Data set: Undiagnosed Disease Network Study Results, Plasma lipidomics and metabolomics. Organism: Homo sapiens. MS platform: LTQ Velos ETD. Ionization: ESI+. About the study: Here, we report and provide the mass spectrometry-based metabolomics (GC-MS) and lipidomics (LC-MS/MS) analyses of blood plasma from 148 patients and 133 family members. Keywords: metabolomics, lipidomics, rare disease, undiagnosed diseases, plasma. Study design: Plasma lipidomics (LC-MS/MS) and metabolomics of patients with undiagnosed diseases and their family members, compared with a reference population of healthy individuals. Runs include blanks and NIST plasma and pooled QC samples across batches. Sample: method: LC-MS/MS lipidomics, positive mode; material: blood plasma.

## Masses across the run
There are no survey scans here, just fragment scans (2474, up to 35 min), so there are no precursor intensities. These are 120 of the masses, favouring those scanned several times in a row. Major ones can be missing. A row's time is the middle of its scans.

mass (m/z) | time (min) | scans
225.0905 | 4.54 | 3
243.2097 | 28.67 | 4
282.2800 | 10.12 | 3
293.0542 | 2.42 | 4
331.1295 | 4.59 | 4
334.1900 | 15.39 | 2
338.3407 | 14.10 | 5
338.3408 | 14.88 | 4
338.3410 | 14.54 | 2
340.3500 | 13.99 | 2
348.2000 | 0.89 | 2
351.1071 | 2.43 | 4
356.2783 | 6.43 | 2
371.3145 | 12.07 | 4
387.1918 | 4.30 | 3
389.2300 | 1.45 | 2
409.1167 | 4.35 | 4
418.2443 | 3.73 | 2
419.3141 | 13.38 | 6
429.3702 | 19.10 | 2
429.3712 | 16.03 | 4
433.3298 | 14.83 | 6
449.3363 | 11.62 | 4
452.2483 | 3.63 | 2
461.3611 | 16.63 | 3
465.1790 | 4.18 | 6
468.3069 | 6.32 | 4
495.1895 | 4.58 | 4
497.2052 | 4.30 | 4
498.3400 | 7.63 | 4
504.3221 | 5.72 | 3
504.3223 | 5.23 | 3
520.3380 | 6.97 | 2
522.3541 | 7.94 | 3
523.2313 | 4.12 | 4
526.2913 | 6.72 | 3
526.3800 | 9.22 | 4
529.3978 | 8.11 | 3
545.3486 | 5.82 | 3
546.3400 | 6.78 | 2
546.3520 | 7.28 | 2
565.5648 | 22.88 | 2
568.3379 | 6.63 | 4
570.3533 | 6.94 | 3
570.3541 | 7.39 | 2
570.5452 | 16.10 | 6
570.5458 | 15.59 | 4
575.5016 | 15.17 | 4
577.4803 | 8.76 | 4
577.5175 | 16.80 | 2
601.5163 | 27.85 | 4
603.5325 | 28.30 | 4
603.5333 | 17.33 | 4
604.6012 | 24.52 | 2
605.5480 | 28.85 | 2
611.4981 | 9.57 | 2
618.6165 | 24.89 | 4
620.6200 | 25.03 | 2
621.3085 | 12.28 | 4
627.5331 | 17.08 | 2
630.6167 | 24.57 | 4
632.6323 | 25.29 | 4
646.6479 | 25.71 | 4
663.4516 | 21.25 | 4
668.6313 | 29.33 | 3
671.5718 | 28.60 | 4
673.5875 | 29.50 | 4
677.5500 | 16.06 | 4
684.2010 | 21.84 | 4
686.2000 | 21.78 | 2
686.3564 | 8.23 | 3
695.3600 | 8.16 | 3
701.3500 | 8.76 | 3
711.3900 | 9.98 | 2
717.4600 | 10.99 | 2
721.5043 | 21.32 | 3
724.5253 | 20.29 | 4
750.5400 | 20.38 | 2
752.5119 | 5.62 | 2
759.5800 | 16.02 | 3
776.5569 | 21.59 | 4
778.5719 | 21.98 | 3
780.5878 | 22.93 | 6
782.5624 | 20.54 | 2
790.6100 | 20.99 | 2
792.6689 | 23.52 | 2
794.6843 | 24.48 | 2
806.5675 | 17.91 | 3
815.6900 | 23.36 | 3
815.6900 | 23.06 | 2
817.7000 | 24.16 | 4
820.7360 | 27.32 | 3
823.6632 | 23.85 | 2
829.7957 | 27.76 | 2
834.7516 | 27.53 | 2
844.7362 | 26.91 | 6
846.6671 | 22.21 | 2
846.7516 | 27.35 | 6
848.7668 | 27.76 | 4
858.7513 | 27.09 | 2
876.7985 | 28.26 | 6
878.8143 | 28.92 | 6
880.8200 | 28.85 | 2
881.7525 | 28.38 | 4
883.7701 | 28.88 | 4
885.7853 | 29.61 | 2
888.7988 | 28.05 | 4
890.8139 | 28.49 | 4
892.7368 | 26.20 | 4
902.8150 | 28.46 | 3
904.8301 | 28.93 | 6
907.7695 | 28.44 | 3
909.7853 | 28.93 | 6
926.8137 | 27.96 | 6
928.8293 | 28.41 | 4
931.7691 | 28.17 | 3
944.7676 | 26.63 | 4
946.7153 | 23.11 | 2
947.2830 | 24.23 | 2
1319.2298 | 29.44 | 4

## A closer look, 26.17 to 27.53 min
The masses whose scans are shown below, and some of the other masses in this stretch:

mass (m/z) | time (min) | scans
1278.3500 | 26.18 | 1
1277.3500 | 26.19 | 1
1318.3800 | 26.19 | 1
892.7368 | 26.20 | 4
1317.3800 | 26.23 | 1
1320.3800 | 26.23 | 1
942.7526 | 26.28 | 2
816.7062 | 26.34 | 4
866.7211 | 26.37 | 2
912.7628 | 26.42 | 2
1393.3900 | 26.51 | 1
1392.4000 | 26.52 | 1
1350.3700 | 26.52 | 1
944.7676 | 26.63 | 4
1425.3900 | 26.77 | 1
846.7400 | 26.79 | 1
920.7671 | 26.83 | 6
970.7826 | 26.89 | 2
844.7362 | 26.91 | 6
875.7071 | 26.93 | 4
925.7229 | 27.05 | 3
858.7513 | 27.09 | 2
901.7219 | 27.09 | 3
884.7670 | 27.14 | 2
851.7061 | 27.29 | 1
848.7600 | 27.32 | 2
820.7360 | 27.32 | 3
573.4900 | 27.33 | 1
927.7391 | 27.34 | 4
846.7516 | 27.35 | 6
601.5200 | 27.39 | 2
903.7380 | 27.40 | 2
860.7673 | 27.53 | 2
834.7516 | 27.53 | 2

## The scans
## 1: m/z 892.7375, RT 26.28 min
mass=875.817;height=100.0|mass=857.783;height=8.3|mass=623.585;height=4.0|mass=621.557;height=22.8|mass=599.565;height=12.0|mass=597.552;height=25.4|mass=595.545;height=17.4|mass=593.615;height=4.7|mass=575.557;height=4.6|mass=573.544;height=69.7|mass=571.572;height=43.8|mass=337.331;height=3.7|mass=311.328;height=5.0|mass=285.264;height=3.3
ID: Ion formula C57H98NO6+; adduct and structure open. This scan alone may not settle the call.

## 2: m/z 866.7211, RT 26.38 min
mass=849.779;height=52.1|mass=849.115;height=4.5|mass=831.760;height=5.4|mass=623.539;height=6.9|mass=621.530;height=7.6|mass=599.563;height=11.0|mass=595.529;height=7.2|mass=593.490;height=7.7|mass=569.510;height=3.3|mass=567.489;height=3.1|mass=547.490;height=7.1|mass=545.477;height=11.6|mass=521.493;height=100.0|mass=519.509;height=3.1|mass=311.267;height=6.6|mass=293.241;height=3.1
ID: Tentative composition C55H96NO6+.
Assigned peaks:
- 623.539 C42H71O3+
- 599.563 C40H73NO2+•
- 595.529 C37H71O5+
- 593.490 C40H65O3+
- 545.477 C32H65O6+
- 521.493 C34H65O3+

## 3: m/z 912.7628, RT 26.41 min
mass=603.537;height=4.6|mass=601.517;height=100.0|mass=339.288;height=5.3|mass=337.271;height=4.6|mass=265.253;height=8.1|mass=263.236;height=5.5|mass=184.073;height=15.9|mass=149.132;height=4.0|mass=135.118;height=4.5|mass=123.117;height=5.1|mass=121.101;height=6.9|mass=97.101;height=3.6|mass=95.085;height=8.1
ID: Tentative composition C57H102NO7+.
Assigned peaks:
- 601.517 C39H69O4+
- 339.288 C21H39O3+
- 263.236 C18H31O+
- 149.132 C11H17+
- 123.117 C9H15+
- 121.101 C9H13+
- 95.085 C7H11+

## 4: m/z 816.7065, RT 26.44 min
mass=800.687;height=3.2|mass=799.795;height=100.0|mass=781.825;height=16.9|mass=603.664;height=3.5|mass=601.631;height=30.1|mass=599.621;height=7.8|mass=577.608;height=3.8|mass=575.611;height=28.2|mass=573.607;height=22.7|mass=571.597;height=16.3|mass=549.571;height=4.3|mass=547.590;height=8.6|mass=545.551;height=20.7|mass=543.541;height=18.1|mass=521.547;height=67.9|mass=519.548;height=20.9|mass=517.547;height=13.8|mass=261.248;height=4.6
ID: Ion formula C51H94NO6+; adduct and structure open. This scan alone may not settle the call.

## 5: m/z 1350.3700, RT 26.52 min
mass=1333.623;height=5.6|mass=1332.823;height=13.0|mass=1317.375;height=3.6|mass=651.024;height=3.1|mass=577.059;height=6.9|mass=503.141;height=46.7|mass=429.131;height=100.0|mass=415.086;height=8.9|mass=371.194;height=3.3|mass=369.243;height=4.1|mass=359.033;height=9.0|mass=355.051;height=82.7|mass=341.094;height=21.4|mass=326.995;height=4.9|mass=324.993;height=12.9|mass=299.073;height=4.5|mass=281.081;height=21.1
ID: Reads as siloxane background ion. This scan alone may not settle the call. (p = 0.93)

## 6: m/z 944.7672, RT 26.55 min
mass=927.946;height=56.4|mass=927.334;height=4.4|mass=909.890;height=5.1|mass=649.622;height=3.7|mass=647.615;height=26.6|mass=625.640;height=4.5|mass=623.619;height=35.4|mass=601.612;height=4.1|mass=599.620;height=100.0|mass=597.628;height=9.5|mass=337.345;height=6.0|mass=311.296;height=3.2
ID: Tentative composition C61H102NO6+.

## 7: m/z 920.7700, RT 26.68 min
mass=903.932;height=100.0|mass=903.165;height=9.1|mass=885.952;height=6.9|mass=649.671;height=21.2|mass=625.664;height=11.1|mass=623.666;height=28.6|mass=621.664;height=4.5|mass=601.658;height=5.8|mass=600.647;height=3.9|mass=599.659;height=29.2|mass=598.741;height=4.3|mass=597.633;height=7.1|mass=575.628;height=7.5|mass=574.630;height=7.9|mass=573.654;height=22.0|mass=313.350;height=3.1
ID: Tentative composition C59H102NO6+. This scan alone may not settle the call.

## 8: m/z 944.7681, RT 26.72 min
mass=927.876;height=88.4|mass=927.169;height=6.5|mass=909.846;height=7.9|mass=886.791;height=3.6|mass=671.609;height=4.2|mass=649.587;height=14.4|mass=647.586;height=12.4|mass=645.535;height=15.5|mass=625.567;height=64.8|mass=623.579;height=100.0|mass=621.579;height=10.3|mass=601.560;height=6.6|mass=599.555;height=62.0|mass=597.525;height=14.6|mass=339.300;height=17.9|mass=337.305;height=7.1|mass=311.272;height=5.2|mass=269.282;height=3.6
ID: Tentative composition C61H102NO6+.

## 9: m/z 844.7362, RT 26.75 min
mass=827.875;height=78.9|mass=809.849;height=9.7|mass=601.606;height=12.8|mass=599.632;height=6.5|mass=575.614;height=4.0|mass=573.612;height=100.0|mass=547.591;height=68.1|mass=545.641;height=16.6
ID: Tentative composition C53H98NO6+.

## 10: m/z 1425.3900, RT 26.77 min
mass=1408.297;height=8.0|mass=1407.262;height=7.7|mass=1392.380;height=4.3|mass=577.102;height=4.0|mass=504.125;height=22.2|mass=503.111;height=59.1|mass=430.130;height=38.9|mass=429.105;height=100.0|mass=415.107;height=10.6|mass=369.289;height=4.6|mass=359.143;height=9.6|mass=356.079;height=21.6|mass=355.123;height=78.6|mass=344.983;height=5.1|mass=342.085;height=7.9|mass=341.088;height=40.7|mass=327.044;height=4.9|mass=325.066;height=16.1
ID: Reads as siloxane background ion. This scan alone may not settle the call. (p = 0.93)

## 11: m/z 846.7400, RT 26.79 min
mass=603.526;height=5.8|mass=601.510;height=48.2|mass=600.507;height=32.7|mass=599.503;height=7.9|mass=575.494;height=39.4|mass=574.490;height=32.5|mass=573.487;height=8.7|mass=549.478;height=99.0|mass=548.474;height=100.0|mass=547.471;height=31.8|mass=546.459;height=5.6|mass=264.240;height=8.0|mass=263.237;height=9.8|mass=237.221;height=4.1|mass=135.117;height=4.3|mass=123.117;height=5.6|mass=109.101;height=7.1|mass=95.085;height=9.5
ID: Tentative composition C53H98NO6+. The selected precursor is its M+2 isotope peak.

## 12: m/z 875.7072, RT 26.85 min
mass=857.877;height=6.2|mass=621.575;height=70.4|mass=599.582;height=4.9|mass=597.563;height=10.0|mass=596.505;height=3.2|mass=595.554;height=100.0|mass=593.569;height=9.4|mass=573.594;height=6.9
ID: Ion formula C55H96NaO6+; adduct and structure open. This scan alone may not settle the call.

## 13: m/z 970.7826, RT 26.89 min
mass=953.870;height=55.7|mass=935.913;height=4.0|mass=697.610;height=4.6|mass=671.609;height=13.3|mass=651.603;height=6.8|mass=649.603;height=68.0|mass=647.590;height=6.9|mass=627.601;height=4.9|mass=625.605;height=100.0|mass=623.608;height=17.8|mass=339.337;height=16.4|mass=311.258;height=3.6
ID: Tentative composition C63H104NO6+. This scan alone may not settle the call.

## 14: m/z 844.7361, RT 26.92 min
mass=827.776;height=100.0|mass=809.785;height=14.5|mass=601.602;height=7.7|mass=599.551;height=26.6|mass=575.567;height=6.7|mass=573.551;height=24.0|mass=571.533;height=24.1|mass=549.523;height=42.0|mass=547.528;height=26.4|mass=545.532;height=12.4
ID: Ion formula C53H98NO6+; adduct and structure open. This scan alone may not settle the call.

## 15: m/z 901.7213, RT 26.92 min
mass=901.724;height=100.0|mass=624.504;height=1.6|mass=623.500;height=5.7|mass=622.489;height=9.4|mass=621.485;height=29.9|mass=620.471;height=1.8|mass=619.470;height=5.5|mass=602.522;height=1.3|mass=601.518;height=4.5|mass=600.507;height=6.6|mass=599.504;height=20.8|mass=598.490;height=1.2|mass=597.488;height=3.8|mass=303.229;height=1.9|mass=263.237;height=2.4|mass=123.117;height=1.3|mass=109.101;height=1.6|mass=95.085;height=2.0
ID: Tentative composition C57H98NaO6+.
Assigned peaks:
- 901.724 precursor
- 599.504 C39H67O4+
- 597.488 C39H65O4+
- 303.229 C18H32NaO2+
- 263.237 C18H31O+
- 123.117 C9H15+
- 109.101 C8H13+
- 95.085 C7H11+

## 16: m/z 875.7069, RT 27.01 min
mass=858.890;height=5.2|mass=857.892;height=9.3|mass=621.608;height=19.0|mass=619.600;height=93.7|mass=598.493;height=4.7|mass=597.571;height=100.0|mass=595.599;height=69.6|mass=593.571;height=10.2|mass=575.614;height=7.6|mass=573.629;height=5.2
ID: Ion formula C55H96NaO6+; adduct and structure open. (p = 0.96). Class: Glycerolipids. This scan alone may not settle the call.
Assigned peaks:
- 595.599 C39H79O3+

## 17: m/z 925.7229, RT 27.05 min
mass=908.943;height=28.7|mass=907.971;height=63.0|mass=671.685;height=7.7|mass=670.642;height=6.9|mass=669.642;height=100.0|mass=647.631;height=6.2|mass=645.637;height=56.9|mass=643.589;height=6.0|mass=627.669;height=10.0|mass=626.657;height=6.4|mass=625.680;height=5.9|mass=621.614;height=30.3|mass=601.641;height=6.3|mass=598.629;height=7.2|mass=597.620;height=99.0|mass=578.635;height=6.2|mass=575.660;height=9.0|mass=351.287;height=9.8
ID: Ion formula C59H98NaO6+; adduct and structure open. This scan alone may not settle the call.

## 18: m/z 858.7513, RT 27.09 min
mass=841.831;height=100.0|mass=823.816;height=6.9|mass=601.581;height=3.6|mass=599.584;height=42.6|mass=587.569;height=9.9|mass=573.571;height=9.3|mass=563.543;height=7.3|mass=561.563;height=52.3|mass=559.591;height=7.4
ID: Ion formula C54H100NO6+; adduct and structure open. This scan alone may not settle the call. Much of the strong signal is not assigned to this ion.

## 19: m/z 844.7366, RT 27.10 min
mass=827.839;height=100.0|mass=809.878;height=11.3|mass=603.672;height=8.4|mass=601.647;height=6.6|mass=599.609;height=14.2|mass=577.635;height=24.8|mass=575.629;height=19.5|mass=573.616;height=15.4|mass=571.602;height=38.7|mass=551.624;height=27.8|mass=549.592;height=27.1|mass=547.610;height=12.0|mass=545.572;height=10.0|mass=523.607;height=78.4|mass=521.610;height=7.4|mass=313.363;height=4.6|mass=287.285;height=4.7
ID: Tentative composition C53H98NO6+.

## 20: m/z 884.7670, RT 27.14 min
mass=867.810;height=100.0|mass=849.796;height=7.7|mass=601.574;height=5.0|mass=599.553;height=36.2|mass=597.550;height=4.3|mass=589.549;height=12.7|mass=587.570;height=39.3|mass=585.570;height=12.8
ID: Tentative composition C56H102NO6+. Much of the strong signal is not assigned to this ion.

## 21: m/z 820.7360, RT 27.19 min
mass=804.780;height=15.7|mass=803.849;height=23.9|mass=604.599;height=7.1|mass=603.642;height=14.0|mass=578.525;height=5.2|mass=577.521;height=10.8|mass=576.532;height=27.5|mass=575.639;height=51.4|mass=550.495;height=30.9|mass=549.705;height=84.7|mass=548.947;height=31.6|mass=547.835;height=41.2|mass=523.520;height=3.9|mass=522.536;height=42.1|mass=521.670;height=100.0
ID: Tentative composition C51H98NO6+.

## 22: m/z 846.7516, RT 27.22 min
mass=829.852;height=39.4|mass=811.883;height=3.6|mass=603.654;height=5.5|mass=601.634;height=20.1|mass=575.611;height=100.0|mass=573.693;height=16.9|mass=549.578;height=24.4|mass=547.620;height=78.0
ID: Ion formula C53H100NO6+; adduct and structure open. This scan alone may not settle the call.

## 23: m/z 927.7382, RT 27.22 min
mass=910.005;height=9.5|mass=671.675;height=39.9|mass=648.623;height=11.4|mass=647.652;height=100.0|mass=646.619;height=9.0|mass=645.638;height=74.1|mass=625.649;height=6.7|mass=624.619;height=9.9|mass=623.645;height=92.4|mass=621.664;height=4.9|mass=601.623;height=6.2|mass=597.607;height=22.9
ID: Ion formula C59H100NaO6+; adduct and structure open. This scan alone may not settle the call.

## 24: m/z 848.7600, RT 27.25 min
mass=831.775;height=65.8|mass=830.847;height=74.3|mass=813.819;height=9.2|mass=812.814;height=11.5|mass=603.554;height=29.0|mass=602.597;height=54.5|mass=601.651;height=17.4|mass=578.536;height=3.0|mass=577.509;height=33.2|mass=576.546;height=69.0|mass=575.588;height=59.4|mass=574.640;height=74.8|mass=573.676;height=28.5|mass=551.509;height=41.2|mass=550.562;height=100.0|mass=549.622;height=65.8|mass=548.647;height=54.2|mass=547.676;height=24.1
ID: Tentative composition C53H100NO6+. The selected precursor is its M+2 isotope peak.

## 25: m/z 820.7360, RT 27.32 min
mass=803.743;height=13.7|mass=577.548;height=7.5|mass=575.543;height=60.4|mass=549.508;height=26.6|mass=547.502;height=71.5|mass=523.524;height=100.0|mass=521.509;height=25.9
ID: Tentative composition C51H98NO6+. This scan alone may not settle the call. Much of the strong signal is not assigned to this ion.

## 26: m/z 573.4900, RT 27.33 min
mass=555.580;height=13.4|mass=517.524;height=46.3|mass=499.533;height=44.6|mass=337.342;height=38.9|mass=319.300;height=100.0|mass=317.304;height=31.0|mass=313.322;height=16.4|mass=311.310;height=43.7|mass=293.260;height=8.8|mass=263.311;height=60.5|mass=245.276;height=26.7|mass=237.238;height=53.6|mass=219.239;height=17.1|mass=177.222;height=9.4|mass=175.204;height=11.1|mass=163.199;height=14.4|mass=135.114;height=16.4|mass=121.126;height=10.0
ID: Tentative composition C34H69O4S+. This scan alone may not settle the call.

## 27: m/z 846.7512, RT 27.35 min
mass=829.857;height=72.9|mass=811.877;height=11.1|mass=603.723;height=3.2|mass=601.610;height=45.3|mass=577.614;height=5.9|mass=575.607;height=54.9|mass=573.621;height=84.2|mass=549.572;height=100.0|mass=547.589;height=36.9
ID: Ion formula C53H100NO6+; adduct and structure open. This scan alone may not settle the call.

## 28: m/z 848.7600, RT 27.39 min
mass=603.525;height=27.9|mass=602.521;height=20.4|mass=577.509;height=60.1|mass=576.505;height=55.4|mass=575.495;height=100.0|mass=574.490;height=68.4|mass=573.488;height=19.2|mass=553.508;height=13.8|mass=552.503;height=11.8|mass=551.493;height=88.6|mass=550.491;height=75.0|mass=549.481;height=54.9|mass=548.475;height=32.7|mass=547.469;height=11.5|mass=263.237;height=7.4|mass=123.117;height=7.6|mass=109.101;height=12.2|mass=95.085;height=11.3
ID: Ion formula C53H100NO6+; adduct and structure open. The selected precursor is its M+2 isotope peak.

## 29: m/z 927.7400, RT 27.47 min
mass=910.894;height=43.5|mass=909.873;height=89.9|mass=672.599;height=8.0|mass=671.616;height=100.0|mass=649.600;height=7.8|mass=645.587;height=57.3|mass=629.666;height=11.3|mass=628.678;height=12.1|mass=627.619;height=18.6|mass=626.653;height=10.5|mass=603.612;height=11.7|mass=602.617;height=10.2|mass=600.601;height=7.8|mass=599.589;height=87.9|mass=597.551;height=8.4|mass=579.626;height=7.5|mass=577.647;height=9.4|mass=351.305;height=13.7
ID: Ion formula C59H100NaO6+; adduct and structure open. This scan alone may not settle the call.

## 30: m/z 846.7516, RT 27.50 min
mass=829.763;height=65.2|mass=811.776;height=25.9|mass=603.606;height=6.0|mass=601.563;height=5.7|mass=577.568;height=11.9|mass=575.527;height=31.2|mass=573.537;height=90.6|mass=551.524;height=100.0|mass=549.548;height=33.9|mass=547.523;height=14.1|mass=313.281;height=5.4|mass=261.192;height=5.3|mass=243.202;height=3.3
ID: Ion formula C53H100NO6+; adduct and structure open. This scan alone may not settle the call.

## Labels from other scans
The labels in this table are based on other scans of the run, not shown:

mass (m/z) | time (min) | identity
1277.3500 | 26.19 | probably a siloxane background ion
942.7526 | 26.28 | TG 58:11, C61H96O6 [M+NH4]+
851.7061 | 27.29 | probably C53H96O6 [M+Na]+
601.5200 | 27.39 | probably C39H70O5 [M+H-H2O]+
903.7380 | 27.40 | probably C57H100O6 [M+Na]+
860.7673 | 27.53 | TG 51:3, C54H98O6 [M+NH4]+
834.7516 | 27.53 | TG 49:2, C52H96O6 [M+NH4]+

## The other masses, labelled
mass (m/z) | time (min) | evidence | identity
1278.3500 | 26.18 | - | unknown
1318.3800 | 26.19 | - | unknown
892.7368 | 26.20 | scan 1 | probably C57H98NO6+
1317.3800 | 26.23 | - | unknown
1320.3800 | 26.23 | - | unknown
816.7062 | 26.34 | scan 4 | probably C51H94NO6+
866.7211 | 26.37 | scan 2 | tentatively C55H96NO6+
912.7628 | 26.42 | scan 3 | tentatively C57H102NO7+
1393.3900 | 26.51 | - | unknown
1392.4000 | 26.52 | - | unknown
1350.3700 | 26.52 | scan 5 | probably a siloxane background ion
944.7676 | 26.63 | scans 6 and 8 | tentatively C61H102NO6+
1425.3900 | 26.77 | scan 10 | probably a siloxane background ion
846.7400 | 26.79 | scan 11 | perhaps an isotope peak of C53H98NO6+
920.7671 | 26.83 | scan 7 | tentatively C59H102NO6+
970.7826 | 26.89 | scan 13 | tentatively C63H104NO6+
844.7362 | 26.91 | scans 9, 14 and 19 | tentatively C53H98NO6+
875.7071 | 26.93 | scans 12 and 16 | probably C55H96NaO6+
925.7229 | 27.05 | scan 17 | probably C59H98NaO6+
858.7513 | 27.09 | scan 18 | probably C54H100NO6+ (the spectrum may be mixed)
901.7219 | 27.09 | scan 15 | tentatively C57H98NaO6+
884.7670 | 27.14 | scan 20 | tentatively C56H102NO6+ (the spectrum may be mixed)
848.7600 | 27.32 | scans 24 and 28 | perhaps an isotope peak of C53H100NO6+
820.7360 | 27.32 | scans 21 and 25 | tentatively C51H98NO6+
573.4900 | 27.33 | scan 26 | tentatively C34H69O4S+
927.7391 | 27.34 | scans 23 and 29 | probably C59H100NaO6+
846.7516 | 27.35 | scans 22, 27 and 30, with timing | probably [M+NH4]+ of the molecule that gives 851.7061 (C53H96O6)

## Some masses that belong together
- At 27.29 min, 2 masses probably come from one molecule, C53H96O6: 851.7061 [M+Na]+ and 846.7516 [M+NH4]+.